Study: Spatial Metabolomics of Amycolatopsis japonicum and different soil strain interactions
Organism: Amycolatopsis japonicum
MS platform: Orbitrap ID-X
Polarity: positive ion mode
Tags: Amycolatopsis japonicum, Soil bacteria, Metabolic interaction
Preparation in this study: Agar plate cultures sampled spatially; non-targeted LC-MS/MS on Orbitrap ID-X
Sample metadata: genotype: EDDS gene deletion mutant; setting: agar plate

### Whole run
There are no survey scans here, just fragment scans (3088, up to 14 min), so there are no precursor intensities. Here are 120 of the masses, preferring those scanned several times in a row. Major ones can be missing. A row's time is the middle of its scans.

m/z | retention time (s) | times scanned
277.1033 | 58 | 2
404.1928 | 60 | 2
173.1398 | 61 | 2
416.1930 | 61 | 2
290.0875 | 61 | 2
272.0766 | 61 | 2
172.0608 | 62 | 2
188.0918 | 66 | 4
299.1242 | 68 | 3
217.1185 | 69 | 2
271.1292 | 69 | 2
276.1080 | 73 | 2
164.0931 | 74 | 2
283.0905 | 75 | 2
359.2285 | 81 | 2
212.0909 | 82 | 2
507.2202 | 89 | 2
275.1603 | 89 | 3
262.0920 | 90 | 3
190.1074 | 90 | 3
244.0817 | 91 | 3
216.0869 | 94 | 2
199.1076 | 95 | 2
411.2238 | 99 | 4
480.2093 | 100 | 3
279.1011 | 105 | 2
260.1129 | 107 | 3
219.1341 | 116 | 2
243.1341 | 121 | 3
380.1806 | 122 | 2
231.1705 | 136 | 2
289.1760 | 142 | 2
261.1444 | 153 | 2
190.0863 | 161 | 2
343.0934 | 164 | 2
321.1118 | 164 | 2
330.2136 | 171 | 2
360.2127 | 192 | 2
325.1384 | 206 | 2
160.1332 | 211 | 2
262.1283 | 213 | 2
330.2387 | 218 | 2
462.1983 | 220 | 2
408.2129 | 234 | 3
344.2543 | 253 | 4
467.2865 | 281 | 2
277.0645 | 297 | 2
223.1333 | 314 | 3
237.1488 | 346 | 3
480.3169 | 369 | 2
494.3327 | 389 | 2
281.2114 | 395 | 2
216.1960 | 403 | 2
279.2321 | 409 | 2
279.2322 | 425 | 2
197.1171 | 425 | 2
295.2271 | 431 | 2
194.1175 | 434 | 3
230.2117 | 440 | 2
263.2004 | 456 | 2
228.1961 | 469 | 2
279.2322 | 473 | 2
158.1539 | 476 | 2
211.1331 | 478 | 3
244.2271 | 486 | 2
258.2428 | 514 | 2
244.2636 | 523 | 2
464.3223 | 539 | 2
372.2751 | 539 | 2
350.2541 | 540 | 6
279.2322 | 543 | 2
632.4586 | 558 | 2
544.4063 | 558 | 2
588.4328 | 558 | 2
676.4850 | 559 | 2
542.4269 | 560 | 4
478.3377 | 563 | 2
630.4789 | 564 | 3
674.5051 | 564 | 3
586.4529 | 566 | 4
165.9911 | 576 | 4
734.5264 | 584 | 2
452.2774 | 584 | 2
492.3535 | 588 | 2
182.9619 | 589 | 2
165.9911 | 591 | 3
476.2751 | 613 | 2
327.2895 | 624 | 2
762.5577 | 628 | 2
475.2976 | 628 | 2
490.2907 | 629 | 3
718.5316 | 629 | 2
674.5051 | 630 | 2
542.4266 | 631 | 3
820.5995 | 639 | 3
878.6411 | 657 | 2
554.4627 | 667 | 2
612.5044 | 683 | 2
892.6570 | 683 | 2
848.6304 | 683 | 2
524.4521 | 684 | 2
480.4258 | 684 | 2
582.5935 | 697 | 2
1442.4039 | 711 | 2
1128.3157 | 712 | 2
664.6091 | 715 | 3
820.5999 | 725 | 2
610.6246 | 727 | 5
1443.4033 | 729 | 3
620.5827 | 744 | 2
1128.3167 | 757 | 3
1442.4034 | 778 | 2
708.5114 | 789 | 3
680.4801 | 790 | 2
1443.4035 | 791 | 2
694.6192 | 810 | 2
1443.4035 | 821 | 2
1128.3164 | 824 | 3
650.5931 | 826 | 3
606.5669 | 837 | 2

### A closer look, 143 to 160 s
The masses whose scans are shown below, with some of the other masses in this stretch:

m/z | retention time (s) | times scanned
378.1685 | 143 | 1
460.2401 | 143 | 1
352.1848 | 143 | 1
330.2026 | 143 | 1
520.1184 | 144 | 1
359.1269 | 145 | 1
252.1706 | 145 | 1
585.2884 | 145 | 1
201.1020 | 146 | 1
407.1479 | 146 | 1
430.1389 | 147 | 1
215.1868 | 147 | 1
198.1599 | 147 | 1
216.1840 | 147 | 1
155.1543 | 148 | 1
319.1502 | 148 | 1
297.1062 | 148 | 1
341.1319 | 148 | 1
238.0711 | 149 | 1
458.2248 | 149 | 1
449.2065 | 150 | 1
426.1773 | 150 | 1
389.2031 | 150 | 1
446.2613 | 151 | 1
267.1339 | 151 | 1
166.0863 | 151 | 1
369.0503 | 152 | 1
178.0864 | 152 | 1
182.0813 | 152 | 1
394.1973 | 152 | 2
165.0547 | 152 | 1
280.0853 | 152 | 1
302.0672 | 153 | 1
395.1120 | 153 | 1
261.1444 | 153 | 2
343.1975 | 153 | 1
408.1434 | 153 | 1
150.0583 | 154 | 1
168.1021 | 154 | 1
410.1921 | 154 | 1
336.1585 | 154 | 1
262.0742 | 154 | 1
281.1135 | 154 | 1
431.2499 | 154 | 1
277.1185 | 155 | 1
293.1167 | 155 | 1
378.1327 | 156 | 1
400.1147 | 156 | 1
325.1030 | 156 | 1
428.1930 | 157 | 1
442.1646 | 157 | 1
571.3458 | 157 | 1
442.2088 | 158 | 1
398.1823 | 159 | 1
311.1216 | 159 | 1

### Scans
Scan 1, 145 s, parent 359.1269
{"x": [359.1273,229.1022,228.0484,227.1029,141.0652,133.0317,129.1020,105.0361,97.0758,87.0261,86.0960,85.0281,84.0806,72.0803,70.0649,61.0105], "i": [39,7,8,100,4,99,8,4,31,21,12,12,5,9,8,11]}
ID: By mass alone: 129.1020 C6H13N2O+, 97.0758 C5H9N2+, 86.0960 C5H12N+, 85.0281 C4H5O2+, 72.0803 C4H10N+. Candidate ion formulas, none certain: C15H23N2O6S+ 0.29. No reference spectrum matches.

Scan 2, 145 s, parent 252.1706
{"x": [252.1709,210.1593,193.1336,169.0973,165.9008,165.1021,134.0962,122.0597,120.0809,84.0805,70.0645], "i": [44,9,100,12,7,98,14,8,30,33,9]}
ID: Composition C13H22N3O2+; not identified further. This ion alone may not settle the call.

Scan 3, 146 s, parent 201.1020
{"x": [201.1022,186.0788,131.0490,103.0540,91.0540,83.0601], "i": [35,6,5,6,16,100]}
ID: Peaks explained: 131.0490 C9H7O+, 103.0540 C8H7+, 91.0540 C7H7+, 83.0601 C4H7N2+. Composition C12H13N2O+; not identified further.

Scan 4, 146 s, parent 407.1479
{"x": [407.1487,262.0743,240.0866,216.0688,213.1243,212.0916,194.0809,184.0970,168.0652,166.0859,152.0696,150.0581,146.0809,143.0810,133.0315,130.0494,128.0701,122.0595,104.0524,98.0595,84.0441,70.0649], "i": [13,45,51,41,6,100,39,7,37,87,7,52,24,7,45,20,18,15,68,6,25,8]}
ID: By mass alone: 168.0652 C8H10NO3+, 146.0809 C6H12NO3+, 130.0494 C5H8NO3+, 128.0701 C6H10NO2+, 84.0441 C4H6NO+. Commonly read as 84.0441 (glutamate or glutamine fragment), though other structures fit. Candidate ion formulas, none certain: C16H27N2O8S+ 0.62. The first would be C16H26N2O8S as [M+H]+. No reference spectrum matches.

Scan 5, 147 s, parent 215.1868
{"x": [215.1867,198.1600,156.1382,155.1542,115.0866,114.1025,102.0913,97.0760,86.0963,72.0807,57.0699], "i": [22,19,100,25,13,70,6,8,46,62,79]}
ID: Assigned product ions: 156.1382 C9H18NO+, 155.1542 C9H19N2+, 114.1025 C5H12N3+, 86.0963 C5H12N+, 72.0807 C4H10N+, 57.0699 C4H9+. C10H23N4O+; most likely C10H22N4O as [M+H]+. No structure assigned.
Ranked candidates for C10H22N4O [M+H]+: CC(C)CC(=O)NCCCCNC(=N)N (in silico), p=10% | N-[4-(diaminomethylideneamino)butyl]pentanamide, CCCCC(=O)NCCCCNC(=N)N (in silico), p=3% | not listed, p=87%

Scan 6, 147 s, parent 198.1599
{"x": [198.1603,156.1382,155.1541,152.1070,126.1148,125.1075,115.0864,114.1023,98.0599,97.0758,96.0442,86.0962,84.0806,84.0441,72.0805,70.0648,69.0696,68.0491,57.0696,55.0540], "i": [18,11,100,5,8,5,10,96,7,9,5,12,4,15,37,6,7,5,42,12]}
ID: Comes out with scan 5, and together they fit one molecule, C10H22N4O, as [M+H]+ there and [M+H-NH3]+ here. So this ion is probably C10H20N3O+.

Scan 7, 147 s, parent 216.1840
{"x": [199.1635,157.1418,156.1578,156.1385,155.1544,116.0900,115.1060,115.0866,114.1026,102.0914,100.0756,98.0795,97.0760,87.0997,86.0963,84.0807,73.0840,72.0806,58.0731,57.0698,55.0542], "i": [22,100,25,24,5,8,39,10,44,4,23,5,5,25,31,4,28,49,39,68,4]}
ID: By mass alone: 156.1385 C9H18NO+, 155.1544 C9H19N2+. Formula: undetermined. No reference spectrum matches.

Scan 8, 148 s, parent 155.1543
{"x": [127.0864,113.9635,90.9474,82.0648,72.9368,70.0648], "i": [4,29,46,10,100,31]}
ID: Ion formula probably C9H19N2+. Possibly formed in the source. Much of the strong signal is not assigned to this ion.

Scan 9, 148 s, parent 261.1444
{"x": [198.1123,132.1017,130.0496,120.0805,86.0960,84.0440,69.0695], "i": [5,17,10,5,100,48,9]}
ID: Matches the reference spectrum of gamma-Glutamylleucine. Formula C11H20N2O5, ion [M+H]+, structure C(C)(C)CC(N=C(O)CCC(N)C(=O)O)C(=O)O. Isomers are not excluded. Class: Organic acids and derivatives > Carboxylic acids and derivatives.

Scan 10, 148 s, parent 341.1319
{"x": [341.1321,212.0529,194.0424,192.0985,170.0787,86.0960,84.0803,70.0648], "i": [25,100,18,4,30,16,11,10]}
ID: Peaks explained: 212.0529 C7H11NNaO5+, 194.0424 C7H9NNaO4+, 170.0787 C6H13NNaO3+. C13H22N2NaO7+; most likely C13H22N2O7 as [M+Na]+. No structure assigned. Class: Carboxylic acids and derivatives.

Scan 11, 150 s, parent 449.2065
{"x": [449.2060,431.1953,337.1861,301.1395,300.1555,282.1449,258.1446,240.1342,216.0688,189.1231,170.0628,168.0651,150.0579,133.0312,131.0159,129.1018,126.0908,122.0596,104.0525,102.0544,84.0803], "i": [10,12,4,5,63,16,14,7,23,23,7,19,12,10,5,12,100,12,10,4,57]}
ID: C18H33N4O7S+; most likely C18H32N4O7S as [M+H]+. No structure assigned. Class: Carboxylic acids and derivatives.
Ranked candidates for C18H32N4O7S [M+H]+: CSCCC(NC(=O)CCC(N)C(=O)NC(CCCCNC(C)=O)C(=O)O)C(=O)O (in silico), p=13% | not listed, p=87%

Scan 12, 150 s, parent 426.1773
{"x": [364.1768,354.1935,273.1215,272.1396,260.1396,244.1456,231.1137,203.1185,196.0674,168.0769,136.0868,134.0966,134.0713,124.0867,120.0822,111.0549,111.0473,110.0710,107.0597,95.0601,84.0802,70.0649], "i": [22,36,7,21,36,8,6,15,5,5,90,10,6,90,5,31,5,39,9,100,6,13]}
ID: Fragments: 124.0867 C6H10N3+, 95.0601 C5H7N2+. C21H24N5O5+; most likely C21H23N5O5 as [M+H]+. No structure assigned.

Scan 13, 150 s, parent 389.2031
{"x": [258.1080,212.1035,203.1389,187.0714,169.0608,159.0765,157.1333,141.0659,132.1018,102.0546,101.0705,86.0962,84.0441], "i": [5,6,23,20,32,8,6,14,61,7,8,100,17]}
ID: C16H29N4O7+; most likely C16H28N4O7 as [M+H]+. No structure assigned.

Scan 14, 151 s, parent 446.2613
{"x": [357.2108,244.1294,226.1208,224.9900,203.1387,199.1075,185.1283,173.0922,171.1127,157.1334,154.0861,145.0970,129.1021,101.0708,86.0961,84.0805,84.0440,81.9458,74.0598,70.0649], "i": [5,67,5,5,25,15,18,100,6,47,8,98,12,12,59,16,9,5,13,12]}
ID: Assigned product ions: 244.1294 C10H18N3O4+, 173.0922 C7H13N2O3+, 145.0970 C6H13N2O2+. C19H36N5O7+; most likely C19H35N5O7 as [M+H]+. No structure assigned. Class: Polypeptides.

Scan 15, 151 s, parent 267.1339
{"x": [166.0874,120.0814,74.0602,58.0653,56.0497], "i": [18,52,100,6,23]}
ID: Assigned ions: 120.0814 C8H10N+, 74.0602 C3H8NO+. H-Thr-Phe-OH, CC(O)C(N)C(=O)NC(Cc1ccccc1)C(=O)O or a close isomer (C13H18N2O4, [M+H]+). Class: Carboxylic acids and derivatives.

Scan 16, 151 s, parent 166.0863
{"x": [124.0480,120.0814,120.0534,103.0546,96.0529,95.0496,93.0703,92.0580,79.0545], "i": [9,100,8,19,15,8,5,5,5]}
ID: Neutral losses: CH2O2 to 120.0814. [M+H]+ of C9H11NO2, probably Phenylalanine, NC(Cc1ccccc1)C(=O)O. Class: Carboxylic acids and derivatives. This scan alone may not settle the call.
Ranked candidates for C9H11NO2 [M+H]+: Phenylalanine, NC(Cc1ccccc1)C(=O)O, p=89% | not listed, p=11%

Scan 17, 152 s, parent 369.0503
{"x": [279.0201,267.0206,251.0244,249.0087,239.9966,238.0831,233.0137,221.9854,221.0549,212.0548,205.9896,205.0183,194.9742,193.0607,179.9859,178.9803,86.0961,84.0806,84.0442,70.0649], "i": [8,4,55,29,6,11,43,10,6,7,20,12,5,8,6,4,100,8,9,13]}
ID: By mass alone: 86.0961 C5H12N+, 84.0806 C5H10N+, 84.0442 C4H6NO+, 70.0649 C4H8N+. Commonly read as 86.0961 (leucine or isoleucine immonium), though other structures fit. Candidate ion formulas, none certain: C13H13N4O7S+ 0.56. The first would be C13H12N4O7S as [M+H]+. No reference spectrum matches.

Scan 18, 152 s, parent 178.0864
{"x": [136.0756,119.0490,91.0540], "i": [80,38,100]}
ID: Composition C10H12NO2+; not identified further.
Ranked candidates: N-[(E)-2-(4-hydroxyphenyl)ethenyl]acetamide, CC(=O)NC=Cc1ccc(O)cc1 as [M+H]+, p=19% | N-acetyloctopamine, CC(=O)NCC(O)c1ccc(O)cc1 as [M+H-H2O]+, p=3% | not listed, p=78%

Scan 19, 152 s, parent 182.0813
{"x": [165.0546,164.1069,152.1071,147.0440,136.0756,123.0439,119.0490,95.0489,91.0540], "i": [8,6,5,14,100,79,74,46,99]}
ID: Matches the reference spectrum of Tyrosine. Formula C9H11NO3, ion [M+H]+, structure NC(Cc1ccc(O)cc1)C(=O)O. (Organic acids and derivatives > Carboxylic acids and derivatives)

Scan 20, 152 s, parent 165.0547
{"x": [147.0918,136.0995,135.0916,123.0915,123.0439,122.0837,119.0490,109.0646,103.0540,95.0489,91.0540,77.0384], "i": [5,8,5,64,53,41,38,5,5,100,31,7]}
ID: Comes out with scan 19, and the two masses fit one molecule, C9H11NO3, as [M+H]+ there and [M+H-NH3]+ here. That would make the ion C9H9O3+.

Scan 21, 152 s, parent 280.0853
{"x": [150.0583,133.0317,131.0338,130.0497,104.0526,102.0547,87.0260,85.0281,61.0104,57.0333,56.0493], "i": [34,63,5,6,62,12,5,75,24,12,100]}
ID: Peaks explained: 133.0317 C5H9O2S+, 85.0281 C4H5O2+, 56.0493 C3H6N+. C10H18NO6S+; most likely C10H17NO6S as [M+H]+. No structure assigned. Class: Carboxylic acids and derivatives.
Ranked candidates for C10H17NO6S [M+H]+: CSCCC(NC(=O)CCC(O)C(=O)O)C(=O)O (in silico), p=20% | not listed, p=80%

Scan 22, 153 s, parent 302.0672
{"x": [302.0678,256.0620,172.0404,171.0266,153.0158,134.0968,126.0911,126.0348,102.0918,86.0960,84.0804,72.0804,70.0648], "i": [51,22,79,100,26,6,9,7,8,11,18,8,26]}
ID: Comes out with scan 21, and together they fit one molecule, C10H17NO6S, as [M+H]+ there and [M+Na]+ here. The ion is then C10H17NNaO6S+.

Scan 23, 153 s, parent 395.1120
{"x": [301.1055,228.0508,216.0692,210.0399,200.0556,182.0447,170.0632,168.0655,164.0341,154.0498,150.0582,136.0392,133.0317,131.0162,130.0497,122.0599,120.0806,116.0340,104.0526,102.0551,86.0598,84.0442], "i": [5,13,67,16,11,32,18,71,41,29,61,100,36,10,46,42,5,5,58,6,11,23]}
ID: By mass alone: 168.0655 C8H10NO3+, 154.0498 C7H8NO3+, 130.0497 C5H8NO3+, 122.0599 C7H8NO+, 84.0442 C4H6NO+. Commonly read as 84.0442 (glutamate or glutamine fragment), though other structures fit. Candidate ion formulas, none certain: C14H23N2O9S+ 0.82. The first would be C14H22N2O9S as [M+H]+. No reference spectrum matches.

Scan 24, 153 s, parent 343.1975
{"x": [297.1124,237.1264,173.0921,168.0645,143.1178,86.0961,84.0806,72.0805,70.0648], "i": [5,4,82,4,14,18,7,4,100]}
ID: Assigned product ions: 173.0921 C7H13N2O3+, 143.1178 C7H15N2O+, 86.0961 C5H12N+, 70.0648 C4H8N+. C15H27N4O5+; most likely C15H26N4O5 as [M+H]+. No structure assigned. Class: Polypeptides.
Ranked candidates for C15H26N4O5 [M+H]+: CC(C)CC(NC(=O)CN)C(=O)N1CCCC1C(=O)NCC(=O)O (in silico), p=9% | CCC(C)C(NC(=O)CN)C(=O)N1CCCC1C(=O)NCC(=O)O (in silico), p=4% | not listed, p=87%

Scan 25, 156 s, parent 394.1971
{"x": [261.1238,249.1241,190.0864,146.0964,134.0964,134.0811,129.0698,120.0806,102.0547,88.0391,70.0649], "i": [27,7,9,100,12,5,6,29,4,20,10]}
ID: Assigned ions: 261.1238 C14H17N2O3+, 146.0964 C10H12N+, 134.0964 C9H12N+, 120.0806 C8H10N+, 88.0391 C3H6NO2+, 70.0649 C4H8N+. Ion formula probably C19H28N3O6+.

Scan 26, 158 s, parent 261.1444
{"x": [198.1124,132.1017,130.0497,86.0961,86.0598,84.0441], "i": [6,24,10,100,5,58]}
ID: Assigned ions: 132.1017 C6H14NO2+, 130.0497 C5H8NO3+, 86.0961 C5H12N+, 84.0441 C4H6NO+. Composition C11H21N2O5+; not identified further. Class: Carboxylic acids and derivatives. Possibly formed in the source.

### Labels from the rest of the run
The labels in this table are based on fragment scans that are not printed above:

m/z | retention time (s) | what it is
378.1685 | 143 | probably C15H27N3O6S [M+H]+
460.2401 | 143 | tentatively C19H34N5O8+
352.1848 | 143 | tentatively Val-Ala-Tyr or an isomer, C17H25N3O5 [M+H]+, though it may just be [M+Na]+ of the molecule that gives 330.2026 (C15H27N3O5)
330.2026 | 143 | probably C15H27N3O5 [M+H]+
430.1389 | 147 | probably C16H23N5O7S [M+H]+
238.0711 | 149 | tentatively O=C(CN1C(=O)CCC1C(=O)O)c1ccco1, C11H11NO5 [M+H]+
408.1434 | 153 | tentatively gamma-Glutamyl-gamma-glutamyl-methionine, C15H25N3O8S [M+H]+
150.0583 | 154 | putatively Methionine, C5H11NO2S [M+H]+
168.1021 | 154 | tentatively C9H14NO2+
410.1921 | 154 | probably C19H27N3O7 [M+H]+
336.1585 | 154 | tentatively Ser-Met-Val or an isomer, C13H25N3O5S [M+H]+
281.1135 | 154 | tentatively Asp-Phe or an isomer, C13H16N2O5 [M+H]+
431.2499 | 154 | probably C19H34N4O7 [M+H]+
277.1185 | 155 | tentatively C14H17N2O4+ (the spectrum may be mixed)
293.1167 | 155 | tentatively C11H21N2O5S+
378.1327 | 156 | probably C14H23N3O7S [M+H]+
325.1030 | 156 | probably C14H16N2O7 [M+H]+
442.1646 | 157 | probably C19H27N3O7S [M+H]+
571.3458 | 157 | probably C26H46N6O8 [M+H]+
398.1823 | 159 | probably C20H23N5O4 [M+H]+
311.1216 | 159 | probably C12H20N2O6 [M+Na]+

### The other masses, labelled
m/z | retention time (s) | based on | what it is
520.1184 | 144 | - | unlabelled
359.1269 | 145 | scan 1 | unlabelled
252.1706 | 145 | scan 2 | probably C13H22N3O2+
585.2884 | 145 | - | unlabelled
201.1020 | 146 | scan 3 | C12H13N2O+
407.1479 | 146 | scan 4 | unlabelled
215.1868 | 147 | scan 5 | probably C10H22N4O [M+H]+
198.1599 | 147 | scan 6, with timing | probably [M+H-NH3]+ of the molecule that gives 215.1868 (C10H22N4O)
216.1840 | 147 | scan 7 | unlabelled
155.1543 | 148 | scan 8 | tentatively C9H19N2+ (the spectrum may be mixed)
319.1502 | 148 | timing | probably [M+H]+ of the molecule that gives 341.1319 (C13H22N2O7)
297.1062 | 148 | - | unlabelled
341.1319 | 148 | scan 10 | probably C13H22N2O7 [M+Na]+
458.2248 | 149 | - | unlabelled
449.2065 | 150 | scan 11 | probably C18H32N4O7S [M+H]+
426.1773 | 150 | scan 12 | probably C21H23N5O5 [M+H]+
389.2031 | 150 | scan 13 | probably C16H28N4O7 [M+H]+
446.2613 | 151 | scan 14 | probably C19H35N5O7 [M+H]+
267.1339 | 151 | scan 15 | H-Thr-Phe-OH or an isomer, C13H18N2O4 [M+H]+
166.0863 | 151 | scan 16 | likely Phenylalanine, C9H11NO2 [M+H]+
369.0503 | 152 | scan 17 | unlabelled
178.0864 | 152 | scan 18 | C10H12NO2+
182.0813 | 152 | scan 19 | putatively Tyrosine, C9H11NO3 [M+H]+
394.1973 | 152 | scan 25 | tentatively C19H28N3O6+
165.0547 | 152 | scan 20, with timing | probably [M+H-NH3]+ of the molecule that gives 182.0813 (putatively Tyrosine)
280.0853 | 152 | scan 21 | probably C10H17NO6S [M+H]+
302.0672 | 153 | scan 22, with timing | probably [M+Na]+ of the molecule that gives 280.0853 (C10H17NO6S)
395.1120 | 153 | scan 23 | unlabelled
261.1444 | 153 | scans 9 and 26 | putatively gamma-Glutamylleucine or an isomer, C11H20N2O5 [M+H]+
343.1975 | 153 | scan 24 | probably C15H26N4O5 [M+H]+
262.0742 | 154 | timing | probably [M+H-H2O]+ of the molecule that gives 280.0853 (C10H17NO6S)
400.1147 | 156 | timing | probably [M+Na]+ of the molecule that gives 378.1327 (C14H23N3O7S)
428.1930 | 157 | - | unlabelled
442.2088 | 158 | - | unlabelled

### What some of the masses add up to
- At 147 s, 2 masses probably come from one molecule, C10H22N4O: 215.1868 [M+H]+ and 198.1599 [M+H-NH3]+.
- At 148 s, 2 masses probably come from one molecule, C13H22N2O7: 341.1319 [M+Na]+ and 319.1502 [M+H]+.
- At 152 s, 2 masses probably come from one molecule, putatively Tyrosine (C9H11NO3): 182.0813 [M+H]+ and 165.0547 [M+H-NH3]+.
- At 152 s, 3 masses probably come from one molecule, C10H17NO6S: 280.0853 [M+H]+, 302.0672 [M+Na]+ and 262.0742 [M+H-H2O]+.
- At 156 s, 2 masses probably come from one molecule, C14H23N3O7S: 378.1327 [M+H]+ and 400.1147 [M+Na]+.